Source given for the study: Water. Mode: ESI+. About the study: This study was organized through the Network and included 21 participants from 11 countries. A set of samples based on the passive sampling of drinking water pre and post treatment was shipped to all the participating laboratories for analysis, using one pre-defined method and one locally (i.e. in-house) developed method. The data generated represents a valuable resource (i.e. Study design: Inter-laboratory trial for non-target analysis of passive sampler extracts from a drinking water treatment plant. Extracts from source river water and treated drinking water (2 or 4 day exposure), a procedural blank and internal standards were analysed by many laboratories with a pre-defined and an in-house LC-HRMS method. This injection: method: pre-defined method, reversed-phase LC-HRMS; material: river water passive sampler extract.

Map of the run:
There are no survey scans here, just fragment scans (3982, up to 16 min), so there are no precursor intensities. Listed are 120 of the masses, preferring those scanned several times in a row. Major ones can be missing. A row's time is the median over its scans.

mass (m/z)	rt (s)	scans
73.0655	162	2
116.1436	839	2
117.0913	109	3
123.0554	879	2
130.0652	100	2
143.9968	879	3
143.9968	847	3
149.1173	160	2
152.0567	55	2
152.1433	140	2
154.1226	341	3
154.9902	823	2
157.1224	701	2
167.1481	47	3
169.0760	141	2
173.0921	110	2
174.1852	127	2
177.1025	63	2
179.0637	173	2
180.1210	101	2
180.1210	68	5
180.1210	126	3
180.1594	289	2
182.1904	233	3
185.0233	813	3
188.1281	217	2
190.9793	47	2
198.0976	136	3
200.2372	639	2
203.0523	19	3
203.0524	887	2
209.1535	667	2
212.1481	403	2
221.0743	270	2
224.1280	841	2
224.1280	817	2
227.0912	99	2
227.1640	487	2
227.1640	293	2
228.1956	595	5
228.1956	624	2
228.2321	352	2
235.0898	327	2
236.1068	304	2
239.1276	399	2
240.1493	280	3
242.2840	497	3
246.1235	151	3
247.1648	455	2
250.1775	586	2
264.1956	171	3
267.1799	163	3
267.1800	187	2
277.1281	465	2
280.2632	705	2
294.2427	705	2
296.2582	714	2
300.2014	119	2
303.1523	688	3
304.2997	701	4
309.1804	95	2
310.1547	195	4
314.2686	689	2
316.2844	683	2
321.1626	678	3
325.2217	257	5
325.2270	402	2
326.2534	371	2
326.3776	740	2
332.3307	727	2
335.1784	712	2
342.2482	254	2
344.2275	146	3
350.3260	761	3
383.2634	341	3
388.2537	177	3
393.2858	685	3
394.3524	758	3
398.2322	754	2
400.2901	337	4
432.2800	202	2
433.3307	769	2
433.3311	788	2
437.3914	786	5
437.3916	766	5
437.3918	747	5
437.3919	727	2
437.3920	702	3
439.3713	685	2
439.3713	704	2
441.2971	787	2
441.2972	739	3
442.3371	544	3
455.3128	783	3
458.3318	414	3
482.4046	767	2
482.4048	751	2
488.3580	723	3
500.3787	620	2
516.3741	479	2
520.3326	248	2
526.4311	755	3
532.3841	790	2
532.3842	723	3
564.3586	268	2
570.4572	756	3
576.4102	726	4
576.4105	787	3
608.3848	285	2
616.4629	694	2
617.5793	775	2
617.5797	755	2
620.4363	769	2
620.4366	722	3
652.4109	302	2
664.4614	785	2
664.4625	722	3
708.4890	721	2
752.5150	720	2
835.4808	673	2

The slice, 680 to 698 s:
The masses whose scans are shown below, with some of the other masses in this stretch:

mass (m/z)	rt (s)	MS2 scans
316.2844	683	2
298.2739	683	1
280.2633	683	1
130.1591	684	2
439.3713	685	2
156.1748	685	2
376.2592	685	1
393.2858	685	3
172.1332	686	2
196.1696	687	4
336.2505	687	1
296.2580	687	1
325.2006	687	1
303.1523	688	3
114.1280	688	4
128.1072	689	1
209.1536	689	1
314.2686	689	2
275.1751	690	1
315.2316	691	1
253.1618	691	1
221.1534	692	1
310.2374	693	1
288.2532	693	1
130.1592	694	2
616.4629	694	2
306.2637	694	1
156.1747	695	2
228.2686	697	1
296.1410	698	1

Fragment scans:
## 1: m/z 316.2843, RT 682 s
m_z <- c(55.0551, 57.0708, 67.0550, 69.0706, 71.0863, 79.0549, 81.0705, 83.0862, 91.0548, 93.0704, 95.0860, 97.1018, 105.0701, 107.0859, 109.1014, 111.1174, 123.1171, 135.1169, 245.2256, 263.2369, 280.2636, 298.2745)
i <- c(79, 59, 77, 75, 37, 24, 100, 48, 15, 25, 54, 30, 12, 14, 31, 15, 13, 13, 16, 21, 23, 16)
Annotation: The ion is C18H38NO3+.
Assigned peaks:
55.0551 C4H7+
57.0708 C4H9+
67.0550 C5H7+
69.0706 C5H9+
71.0863 C5H11+
79.0549 C6H7+
81.0705 C6H9+
83.0862 C6H11+
91.0548 C7H7+
93.0704 C7H9+
95.0860 C7H11+
97.1018 C7H13+
105.0701 C8H9+
107.0859 C8H11+
109.1014 C8H13+
111.1174 C8H15+
123.1171 C9H15+
135.1169 C10H15+
263.2369 C18H31O+
280.2636 C18H34NO+
298.2745 C18H36NO2+

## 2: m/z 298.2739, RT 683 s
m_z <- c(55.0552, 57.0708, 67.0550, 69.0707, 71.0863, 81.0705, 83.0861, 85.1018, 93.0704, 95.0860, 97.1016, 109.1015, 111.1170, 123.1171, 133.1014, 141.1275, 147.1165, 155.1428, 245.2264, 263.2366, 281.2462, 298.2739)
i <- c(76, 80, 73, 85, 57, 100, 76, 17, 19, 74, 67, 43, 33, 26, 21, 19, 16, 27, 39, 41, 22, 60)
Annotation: The ion is C18H36NO2+.
Assigned peaks:
55.0552 C4H7+
57.0708 C4H9+
67.0550 C5H7+
69.0707 C5H9+
71.0863 C5H11+
81.0705 C6H9+
83.0861 C6H11+
85.1018 C6H13+
93.0704 C7H9+
95.0860 C7H11+
97.1016 C7H13+
109.1015 C8H13+
111.1170 C8H15+
123.1171 C9H15+
133.1014 C10H13+
141.1275 C9H17O+
147.1165 C11H15+
155.1428 C10H19O+
245.2264 C18H29+
263.2366 C18H31O+
298.2739 C18H36NO2+ (precursor)

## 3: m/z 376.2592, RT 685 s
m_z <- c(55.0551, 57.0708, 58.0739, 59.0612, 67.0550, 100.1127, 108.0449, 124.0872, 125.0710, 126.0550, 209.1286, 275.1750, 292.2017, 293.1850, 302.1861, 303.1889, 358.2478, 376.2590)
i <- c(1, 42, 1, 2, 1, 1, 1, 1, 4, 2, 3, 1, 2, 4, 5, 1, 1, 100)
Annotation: [M+H]+ of C21H33N3O3; a weak lead is CC(C)(C)C(=O)Nc1cc(NC(=O)C(C)(C)C)cc(NC(=O)C(C)(C)C)c1 or something close to it. Likely class: Benzene and substituted derivatives.
Assigned peaks:
57.0708 C4H9+
125.0710 C6H9N2O+
126.0550 C6H8NO2+
209.1286 C11H17N2O2+
292.2017 C16H26N3O2+
302.1861 C17H24N3O2+
376.2590 C21H34N3O3+ (precursor)
Possible structures for C21H33N3O3 [M+H]+ (probability):
CC(C)(C)C(=O)Nc1cc(NC(=O)C(C)(C)C)cc(NC(=O)C(C)(C)C)c1 (0.39)
CC(C)CC(=O)Nc1cc(NC(=O)C(C)(C)C)cc(NC(=O)C(C)(C)C)c1 (0.05)
N-[3,5-bis(2-methylbutanoylamino)phenyl]-2-methylbutanamide, CCC(C)C(=O)Nc1cc(NC(=O)C(C)CC)cc(NC(=O)C(C)CC)c1 (0.04)
none of these (0.52)

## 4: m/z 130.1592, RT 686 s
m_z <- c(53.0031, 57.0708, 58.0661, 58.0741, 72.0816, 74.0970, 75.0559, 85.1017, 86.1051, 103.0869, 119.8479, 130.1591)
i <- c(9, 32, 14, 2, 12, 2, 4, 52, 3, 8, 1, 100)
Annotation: The ion is C8H20N+. Likely class: Organonitrogen compounds.
Assigned peaks:
57.0708 C4H9+
58.0661 C3H8N+
72.0816 C4H10N+
74.0970 C4H12N+
85.1017 C6H13+
130.1591 C8H20N+ (precursor)

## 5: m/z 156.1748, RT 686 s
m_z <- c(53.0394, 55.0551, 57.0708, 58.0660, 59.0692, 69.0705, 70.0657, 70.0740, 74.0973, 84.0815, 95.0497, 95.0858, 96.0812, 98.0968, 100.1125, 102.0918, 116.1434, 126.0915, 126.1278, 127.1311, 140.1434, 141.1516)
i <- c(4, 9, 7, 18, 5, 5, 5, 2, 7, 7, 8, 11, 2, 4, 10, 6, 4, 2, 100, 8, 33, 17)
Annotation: The ion is C10H22N+.
Assigned peaks:
53.0394 C4H5+
55.0551 C4H7+
57.0708 C4H9+
58.0660 C3H8N+
69.0705 C5H9+
70.0657 C4H8N+
74.0973 C4H12N+
84.0815 C5H10N+
100.1125 C6H14N+
126.1278 C8H16N+
140.1434 C9H18N+
Possible structures for C10H22N [M]+ (probability):
1,1,4,4-tetramethylazepan-1-ium, CC1(C)CCC[N+](C)(C)CC1 (0.09)
1,1,2,2,3,3-hexamethylpyrrolidin-1-ium, CC1(C)CC[N+](C)(C)C1(C)C (0.04)
none of these (0.87)

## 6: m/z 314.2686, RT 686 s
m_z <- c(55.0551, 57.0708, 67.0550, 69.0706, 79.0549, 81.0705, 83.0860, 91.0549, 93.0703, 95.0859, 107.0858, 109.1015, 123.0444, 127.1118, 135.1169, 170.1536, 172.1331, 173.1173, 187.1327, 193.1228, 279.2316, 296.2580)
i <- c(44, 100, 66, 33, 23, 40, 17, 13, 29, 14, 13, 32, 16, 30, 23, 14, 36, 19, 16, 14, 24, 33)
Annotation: The ion is C18H36NO3+.
Assigned peaks:
55.0551 C4H7+
57.0708 C4H9+
67.0550 C5H7+
69.0706 C5H9+
79.0549 C6H7+
81.0705 C6H9+
83.0860 C6H11+
91.0549 C7H7+
93.0703 C7H9+
95.0859 C7H11+
107.0858 C8H11+
109.1015 C8H13+
123.0444 C7H7O2+
127.1118 C8H15O+
135.1169 C10H15+
170.1536 C10H20NO+
172.1331 C9H18NO2+
173.1173 C9H17O3+
187.1327 C10H19O3+
279.2316 C18H31O2+

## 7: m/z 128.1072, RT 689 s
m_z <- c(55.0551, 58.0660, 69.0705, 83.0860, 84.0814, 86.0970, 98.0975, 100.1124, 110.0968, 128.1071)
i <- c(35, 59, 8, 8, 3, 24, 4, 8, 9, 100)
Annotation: The ion is C7H14NO+. Possibly formed in the source.
Assigned peaks:
55.0551 C4H7+
58.0660 C3H8N+
69.0705 C5H9+
83.0860 C6H11+
84.0814 C5H10N+
86.0970 C5H12N+
98.0975 C6H12N+
100.1124 C6H14N+
110.0968 C7H12N+
128.1071 C7H14NO+ (precursor)

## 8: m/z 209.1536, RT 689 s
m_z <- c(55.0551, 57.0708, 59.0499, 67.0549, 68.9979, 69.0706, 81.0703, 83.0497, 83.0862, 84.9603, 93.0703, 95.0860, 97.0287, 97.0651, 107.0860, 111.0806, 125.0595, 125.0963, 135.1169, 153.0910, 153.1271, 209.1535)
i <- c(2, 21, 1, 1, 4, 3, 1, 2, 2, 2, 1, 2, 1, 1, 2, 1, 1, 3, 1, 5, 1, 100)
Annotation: The ion is C13H21O2+.
Assigned peaks:
55.0551 C4H7+
57.0708 C4H9+
59.0499 C3H7O+
67.0549 C5H7+
68.9979 C3HO2+
69.0706 C5H9+
81.0703 C6H9+
83.0497 C5H7O+
83.0862 C6H11+
93.0703 C7H9+
95.0860 C7H11+
97.0287 C5H5O2+
107.0860 C8H11+
111.0806 C7H11O+
125.0595 C7H9O2+
125.0963 C8H13O+
135.1169 C10H15+
153.0910 C9H13O2+
153.1271 C10H17O+
209.1535 C13H21O2+ (precursor)

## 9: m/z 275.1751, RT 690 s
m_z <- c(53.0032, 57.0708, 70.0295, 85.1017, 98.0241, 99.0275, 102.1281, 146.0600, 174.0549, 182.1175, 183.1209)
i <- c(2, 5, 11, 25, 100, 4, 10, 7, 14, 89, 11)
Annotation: Ion C16H23N2O2+, likely [M+H]+ of C16H22N2O2; structure open. Likely class: Benzene and substituted derivatives.
Assigned peaks:
57.0708 C4H9+
70.0295 C3H4NO+
85.1017 C6H13+
98.0241 C4H4NO2+
102.1281 C6H16N+
146.0600 C9H8NO+
174.0549 C10H8NO2+
182.1175 C10H16NO2+

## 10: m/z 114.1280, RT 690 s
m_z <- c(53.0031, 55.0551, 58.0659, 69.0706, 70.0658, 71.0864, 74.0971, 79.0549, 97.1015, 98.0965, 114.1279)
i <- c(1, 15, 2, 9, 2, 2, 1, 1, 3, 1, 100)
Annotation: Ion C7H16N+, likely [M+H]+ of C7H15N; structure open.
Assigned peaks:
55.0551 C4H7+
58.0659 C3H8N+
69.0706 C5H9+
70.0658 C4H8N+
71.0864 C5H11+
97.1015 C7H13+
98.0965 C6H12N+
114.1279 C7H16N+ (precursor)
Possible structures for C7H15N [M+H]+ (probability):
Azocane, C1CCCNCCC1 (0.10)
2,6-Dimethylpiperidine, CC1CCCC(C)N1 (0.04)
hept-6-en-1-amine, C=CCCCCCN (0.03)
N-ethenyl-3-methylbutan-1-amine, C=CNCCC(C)C (0.03)
none of these (0.80)

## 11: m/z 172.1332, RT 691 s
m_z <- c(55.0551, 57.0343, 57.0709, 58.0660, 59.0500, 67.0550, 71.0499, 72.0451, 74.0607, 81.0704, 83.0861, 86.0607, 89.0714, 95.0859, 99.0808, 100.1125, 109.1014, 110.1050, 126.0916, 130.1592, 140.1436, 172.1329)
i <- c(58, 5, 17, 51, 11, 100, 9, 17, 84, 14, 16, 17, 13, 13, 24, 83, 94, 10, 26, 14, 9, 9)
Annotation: The ion is C9H18NO2+.
Assigned peaks:
55.0551 C4H7+
57.0343 C3H5O+
57.0709 C4H9+
59.0500 C3H7O+
67.0550 C5H7+
71.0499 C4H7O+
81.0704 C6H9+
83.0861 C6H11+
95.0859 C7H11+
99.0808 C6H11O+
109.1014 C8H13+
172.1329 C9H18NO2+ (precursor)

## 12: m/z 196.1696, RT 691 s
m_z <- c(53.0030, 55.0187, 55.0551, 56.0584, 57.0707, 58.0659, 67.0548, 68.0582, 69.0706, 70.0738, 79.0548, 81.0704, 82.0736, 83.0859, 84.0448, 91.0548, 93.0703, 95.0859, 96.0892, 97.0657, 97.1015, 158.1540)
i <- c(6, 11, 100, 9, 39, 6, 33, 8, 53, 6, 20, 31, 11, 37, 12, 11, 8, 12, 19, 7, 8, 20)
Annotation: The ion is C12H22NO+.
Assigned peaks:
53.0030 C3HO+
55.0187 C3H3O+
55.0551 C4H7+
57.0707 C4H9+
58.0659 C3H8N+
67.0548 C5H7+
69.0706 C5H9+
79.0548 C6H7+
81.0704 C6H9+
83.0859 C6H11+
84.0448 C4H6NO+
91.0548 C7H7+
93.0703 C7H9+
95.0859 C7H11+
97.0657 C6H9O+
97.1015 C7H13+
158.1540 C9H20NO+

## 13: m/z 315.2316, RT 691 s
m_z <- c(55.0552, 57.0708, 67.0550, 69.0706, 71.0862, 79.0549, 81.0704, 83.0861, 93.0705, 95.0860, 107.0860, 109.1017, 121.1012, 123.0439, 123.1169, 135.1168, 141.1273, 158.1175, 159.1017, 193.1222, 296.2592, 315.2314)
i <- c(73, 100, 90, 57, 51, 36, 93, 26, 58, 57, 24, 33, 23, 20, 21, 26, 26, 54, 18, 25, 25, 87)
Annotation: The ion is C21H31O2+.
Assigned peaks:
55.0552 C4H7+
57.0708 C4H9+
67.0550 C5H7+
69.0706 C5H9+
71.0862 C5H11+
79.0549 C6H7+
81.0704 C6H9+
83.0861 C6H11+
93.0705 C7H9+
95.0860 C7H11+
107.0860 C8H11+
109.1017 C8H13+
121.1012 C9H13+
123.0439 C7H7O2+
123.1169 C9H15+
135.1168 C10H15+
141.1273 C9H17O+
193.1222 C12H17O2+
315.2314 C21H31O2+ (precursor)

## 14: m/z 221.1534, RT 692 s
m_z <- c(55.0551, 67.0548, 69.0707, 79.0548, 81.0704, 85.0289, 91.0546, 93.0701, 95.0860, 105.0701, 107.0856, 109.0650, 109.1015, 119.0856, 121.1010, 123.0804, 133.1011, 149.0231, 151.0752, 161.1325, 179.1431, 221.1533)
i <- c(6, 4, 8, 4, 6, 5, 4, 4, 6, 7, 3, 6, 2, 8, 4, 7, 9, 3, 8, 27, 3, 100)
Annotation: The ion is C14H21O2+.
Assigned peaks:
55.0551 C4H7+
67.0548 C5H7+
69.0707 C5H9+
79.0548 C6H7+
81.0704 C6H9+
85.0289 C4H5O2+
91.0546 C7H7+
93.0701 C7H9+
95.0860 C7H11+
105.0701 C8H9+
107.0856 C8H11+
109.0650 C7H9O+
109.1015 C8H13+
119.0856 C9H11+
121.1010 C9H13+
123.0804 C8H11O+
133.1011 C10H13+
151.0752 C9H11O2+
161.1325 C12H17+
179.1431 C12H19O+
221.1533 C14H21O2+ (precursor)

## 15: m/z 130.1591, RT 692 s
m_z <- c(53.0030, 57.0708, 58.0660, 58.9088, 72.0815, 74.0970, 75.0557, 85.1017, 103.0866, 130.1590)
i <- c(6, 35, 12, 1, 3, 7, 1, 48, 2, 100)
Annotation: The ion is C8H20N+. Likely class: Organonitrogen compounds.
Assigned peaks:
57.0708 C4H9+
58.0660 C3H8N+
72.0815 C4H10N+
74.0970 C4H12N+
85.1017 C6H13+
130.1590 C8H20N+ (precursor)

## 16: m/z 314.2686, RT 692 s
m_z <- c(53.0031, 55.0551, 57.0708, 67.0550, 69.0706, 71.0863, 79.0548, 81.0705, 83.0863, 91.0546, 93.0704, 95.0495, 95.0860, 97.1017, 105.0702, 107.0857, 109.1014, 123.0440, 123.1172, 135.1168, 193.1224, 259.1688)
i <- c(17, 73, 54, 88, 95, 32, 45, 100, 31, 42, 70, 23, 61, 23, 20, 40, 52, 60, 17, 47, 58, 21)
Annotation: The ion is C18H36NO3+.
Assigned peaks:
53.0031 C3HO+
55.0551 C4H7+
57.0708 C4H9+
67.0550 C5H7+
69.0706 C5H9+
71.0863 C5H11+
79.0548 C6H7+
81.0705 C6H9+
83.0863 C6H11+
91.0546 C7H7+
93.0704 C7H9+
95.0495 C6H7O+
95.0860 C7H11+
97.1017 C7H13+
105.0702 C8H9+
107.0857 C8H11+
109.1014 C8H13+
123.0440 C7H7O2+
123.1172 C9H15+
135.1168 C10H15+

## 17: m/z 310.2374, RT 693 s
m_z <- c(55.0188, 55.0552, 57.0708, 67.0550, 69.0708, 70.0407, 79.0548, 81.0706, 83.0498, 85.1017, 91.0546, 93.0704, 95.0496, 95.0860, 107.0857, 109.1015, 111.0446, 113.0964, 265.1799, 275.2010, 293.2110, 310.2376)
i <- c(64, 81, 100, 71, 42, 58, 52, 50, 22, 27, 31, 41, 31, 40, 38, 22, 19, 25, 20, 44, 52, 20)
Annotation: The ion is C18H32NO3+.
Assigned peaks:
55.0188 C3H3O+
55.0552 C4H7+
57.0708 C4H9+
67.0550 C5H7+
69.0708 C5H9+
79.0548 C6H7+
81.0706 C6H9+
83.0498 C5H7O+
85.1017 C6H13+
91.0546 C7H7+
93.0704 C7H9+
95.0496 C6H7O+
95.0860 C7H11+
107.0857 C8H11+
109.1015 C8H13+
111.0446 C6H7O2+
113.0964 C7H13O+
265.1799 C16H25O3+
275.2010 C18H27O2+
293.2110 C18H29O3+
310.2376 C18H32NO3+ (precursor)

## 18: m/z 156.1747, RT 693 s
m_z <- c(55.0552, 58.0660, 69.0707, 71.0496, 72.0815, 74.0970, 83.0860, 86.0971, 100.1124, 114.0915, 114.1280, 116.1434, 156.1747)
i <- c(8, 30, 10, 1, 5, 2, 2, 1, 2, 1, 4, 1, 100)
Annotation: The ion is C10H22N+.
Assigned peaks:
55.0552 C4H7+
58.0660 C3H8N+
69.0707 C5H9+
72.0815 C4H10N+
74.0970 C4H12N+
83.0860 C6H11+
100.1124 C6H14N+
114.1280 C7H16N+
116.1434 C7H18N+
156.1747 C10H22N+ (precursor)

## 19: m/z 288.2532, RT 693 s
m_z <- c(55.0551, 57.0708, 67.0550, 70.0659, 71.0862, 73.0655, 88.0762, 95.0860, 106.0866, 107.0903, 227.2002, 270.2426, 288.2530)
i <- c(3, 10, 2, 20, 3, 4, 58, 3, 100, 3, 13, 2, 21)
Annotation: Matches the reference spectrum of Lauryl diethanolamide. Formula C16H33NO3, ion [M+H]+, structure C(O)CN(CCO)C(=O)CCCCCCCCCCC. The spectrum does not place double bonds or branches. Class: Fatty Acyls.
Assigned peaks:
57.0708 C4H9+
67.0550 C5H7+
70.0659 C4H8N+
71.0862 C5H11+
88.0762 C4H10NO+
95.0860 C7H11+
106.0866 C4H12NO2+
227.2002 C14H27O2+
270.2426 C16H32NO2+
288.2530 C16H34NO3+ (precursor)

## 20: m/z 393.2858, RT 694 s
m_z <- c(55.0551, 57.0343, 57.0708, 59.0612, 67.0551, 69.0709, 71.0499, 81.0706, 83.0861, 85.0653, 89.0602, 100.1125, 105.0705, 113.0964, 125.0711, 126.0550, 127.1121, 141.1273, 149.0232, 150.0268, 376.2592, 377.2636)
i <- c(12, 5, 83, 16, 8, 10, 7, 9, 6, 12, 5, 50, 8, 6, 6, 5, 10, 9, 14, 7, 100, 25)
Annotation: Appears at about the same time as scan 3, and the two masses fit one molecule, C21H33N3O3, as [M+H]+ there and [M+NH4]+ here. Tentatively CC(C)(C)C(=O)Nc1cc(NC(=O)C(C)(C)C)cc(NC(=O)C(C)(C)C)c1 (C21H33N3O3, [M+NH4]+). This scan alone may not settle the call.
Assigned peaks:
55.0551 C4H7+
57.0343 C3H5O+
57.0708 C4H9+
59.0612 C2H7N2+
67.0551 C5H7+
69.0709 C5H9+
71.0499 C4H7O+
81.0706 C6H9+
83.0861 C6H11+
85.0653 C5H9O+
100.1125 C6H14N+
105.0705 C8H9+
113.0964 C7H13O+
125.0711 C6H9N2O+
126.0550 C6H8NO2+
127.1121 C8H15O+
141.1273 C9H17O+
149.0232 C8H5O3+
376.2592 C21H34N3O3+
Possible structures for C21H33N3O3 [M+NH4]+ (probability):
CC(C)(C)C(=O)Nc1cc(NC(=O)C(C)(C)C)cc(NC(=O)C(C)(C)C)c1 (0.64)
CC(C)CC(=O)Nc1cc(NC(=O)C(C)(C)C)cc(NC(=O)C(C)(C)C)c1 (0.03)
none of these (0.33)

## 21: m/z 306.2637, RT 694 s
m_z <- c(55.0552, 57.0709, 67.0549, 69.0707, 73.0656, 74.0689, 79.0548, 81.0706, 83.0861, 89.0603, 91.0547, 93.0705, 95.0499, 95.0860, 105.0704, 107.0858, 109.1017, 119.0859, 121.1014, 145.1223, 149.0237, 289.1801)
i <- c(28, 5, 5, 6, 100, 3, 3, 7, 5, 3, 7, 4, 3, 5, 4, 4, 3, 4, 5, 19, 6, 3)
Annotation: The ion is C16H36NO4+.
Assigned peaks:
55.0552 C4H7+
57.0709 C4H9+
67.0549 C5H7+
69.0707 C5H9+
73.0656 C4H9O+
81.0706 C6H9+
83.0861 C6H11+
91.0547 C7H7+
93.0705 C7H9+
95.0860 C7H11+
105.0704 C8H9+
107.0858 C8H11+
119.0859 C9H11+
121.1014 C9H13+
145.1223 C8H17O2+
Possible structures for C16H32O4 [M+NH4]+ (probability):
1,6,11,16-tetraoxacycloicosane, C1CCOCCCCOCCCCOCCCCOC1 (0.34)
none of these (0.66)

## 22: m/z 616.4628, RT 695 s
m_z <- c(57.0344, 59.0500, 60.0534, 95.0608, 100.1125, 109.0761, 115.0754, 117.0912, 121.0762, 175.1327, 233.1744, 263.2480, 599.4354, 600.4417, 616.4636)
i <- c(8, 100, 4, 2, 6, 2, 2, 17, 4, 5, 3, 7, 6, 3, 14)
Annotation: Likely PPG (10), CC(O)COC(C)COC(C)COC(C)COC(C)COC(C)COC(C)COC(C)COC(C)COC(C)CO (C30H62O11, [M+NH4]+). Likely class: Organooxygen compounds.
Assigned peaks:
57.0344 C3H5O+
59.0500 C3H7O+
117.0912 C6H13O2+
175.1327 C9H19O3+
616.4636 C30H66NO11+ (precursor)
Possible structures for C30H62O11 [M+NH4]+ (probability):
PPG (10), CC(O)COC(C)COC(C)COC(C)COC(C)COC(C)COC(C)COC(C)COC(C)COC(C)CO (0.79)
CC(O)COC(C)COC(C)COC(C)COC(C)COCC(C)OCC(C)OCC(C)OCC(C)OCC(C)O (0.06)
none of these (0.15)

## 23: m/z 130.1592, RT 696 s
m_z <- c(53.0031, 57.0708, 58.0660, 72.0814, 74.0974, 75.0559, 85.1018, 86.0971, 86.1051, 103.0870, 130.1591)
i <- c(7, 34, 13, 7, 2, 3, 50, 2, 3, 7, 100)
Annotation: The ion is C8H20N+. Likely class: Organonitrogen compounds.
Assigned peaks:
57.0708 C4H9+
58.0660 C3H8N+
72.0814 C4H10N+
85.1018 C6H13+
86.0971 C5H12N+
130.1591 C8H20N+ (precursor)

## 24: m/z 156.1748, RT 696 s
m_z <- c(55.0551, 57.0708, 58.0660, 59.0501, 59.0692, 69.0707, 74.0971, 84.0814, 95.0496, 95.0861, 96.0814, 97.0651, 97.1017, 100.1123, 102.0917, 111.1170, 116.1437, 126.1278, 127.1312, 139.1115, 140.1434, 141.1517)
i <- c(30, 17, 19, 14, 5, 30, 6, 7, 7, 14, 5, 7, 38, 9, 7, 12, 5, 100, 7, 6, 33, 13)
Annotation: The ion is C10H22N+.
Assigned peaks:
55.0551 C4H7+
57.0708 C4H9+
58.0660 C3H8N+
69.0707 C5H9+
74.0971 C4H12N+
84.0814 C5H10N+
97.1017 C7H13+
100.1123 C6H14N+
111.1170 C8H15+
116.1437 C7H18N+
126.1278 C8H16N+
140.1434 C9H18N+

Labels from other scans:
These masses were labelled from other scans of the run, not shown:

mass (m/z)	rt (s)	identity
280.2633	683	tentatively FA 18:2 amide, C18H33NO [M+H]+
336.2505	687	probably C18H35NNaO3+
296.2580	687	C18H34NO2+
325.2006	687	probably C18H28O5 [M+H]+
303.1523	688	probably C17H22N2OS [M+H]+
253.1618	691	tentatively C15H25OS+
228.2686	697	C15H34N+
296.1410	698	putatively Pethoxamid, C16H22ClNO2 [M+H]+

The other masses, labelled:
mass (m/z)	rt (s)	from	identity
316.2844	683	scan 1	C18H38NO3+
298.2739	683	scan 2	C18H36NO2+
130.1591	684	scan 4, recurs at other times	C8H20N+ (perhaps background, or a peak's tail)
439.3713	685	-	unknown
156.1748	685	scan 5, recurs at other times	C10H22N+ (perhaps background, or a peak's tail)
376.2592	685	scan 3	tentatively CC(C)(C)C(=O)Nc1cc(NC(=O)C(C)(C)C)cc(NC(=O)C(C)(C)C)c1 or an isomer, C21H33N3O3 [M+H]+, usually a lab contaminant
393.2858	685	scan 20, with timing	probably [M+NH4]+ of the molecule that gives 376.2592 (C21H33N3O3), usually a lab contaminant
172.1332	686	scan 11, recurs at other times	C9H18NO2+ (perhaps background, or a peak's tail)
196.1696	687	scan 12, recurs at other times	C12H22NO+ (perhaps background, or a peak's tail)
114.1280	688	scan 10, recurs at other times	probably C7H15N [M+H]+ (perhaps background, or a peak's tail)
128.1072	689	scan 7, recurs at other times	C7H14NO+ (perhaps background, or a peak's tail)
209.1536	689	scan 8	C13H21O2+
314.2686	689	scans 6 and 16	C18H36NO3+
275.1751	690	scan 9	probably C16H22N2O2 [M+H]+
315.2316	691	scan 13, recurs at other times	C21H31O2+ (perhaps background, or a peak's tail)
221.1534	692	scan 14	C14H21O2+
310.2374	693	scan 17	C18H32NO3+
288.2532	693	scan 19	putatively Lauryl diethanolamide or an isomer, C16H33NO3 [M+H]+, usually a lab contaminant
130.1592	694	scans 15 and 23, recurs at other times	C8H20N+ (perhaps background, or a peak's tail)
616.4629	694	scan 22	likely PPG (10), C30H62O11 [M+NH4]+, usually a lab contaminant
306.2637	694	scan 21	C16H36NO4+
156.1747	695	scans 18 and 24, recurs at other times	C10H22N+ (perhaps background, or a peak's tail)

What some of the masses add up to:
- At 685 s, 2 masses probably come from one molecule, tentatively CC(C)(C)C(=O)Nc1cc(NC(=O)C(C)(C)C)cc(NC(=O)C(C)(C)C)c1 or an isomer (C21H33N3O3), usually a lab contaminant: 376.2592 [M+H]+ and 393.2858 [M+NH4]+.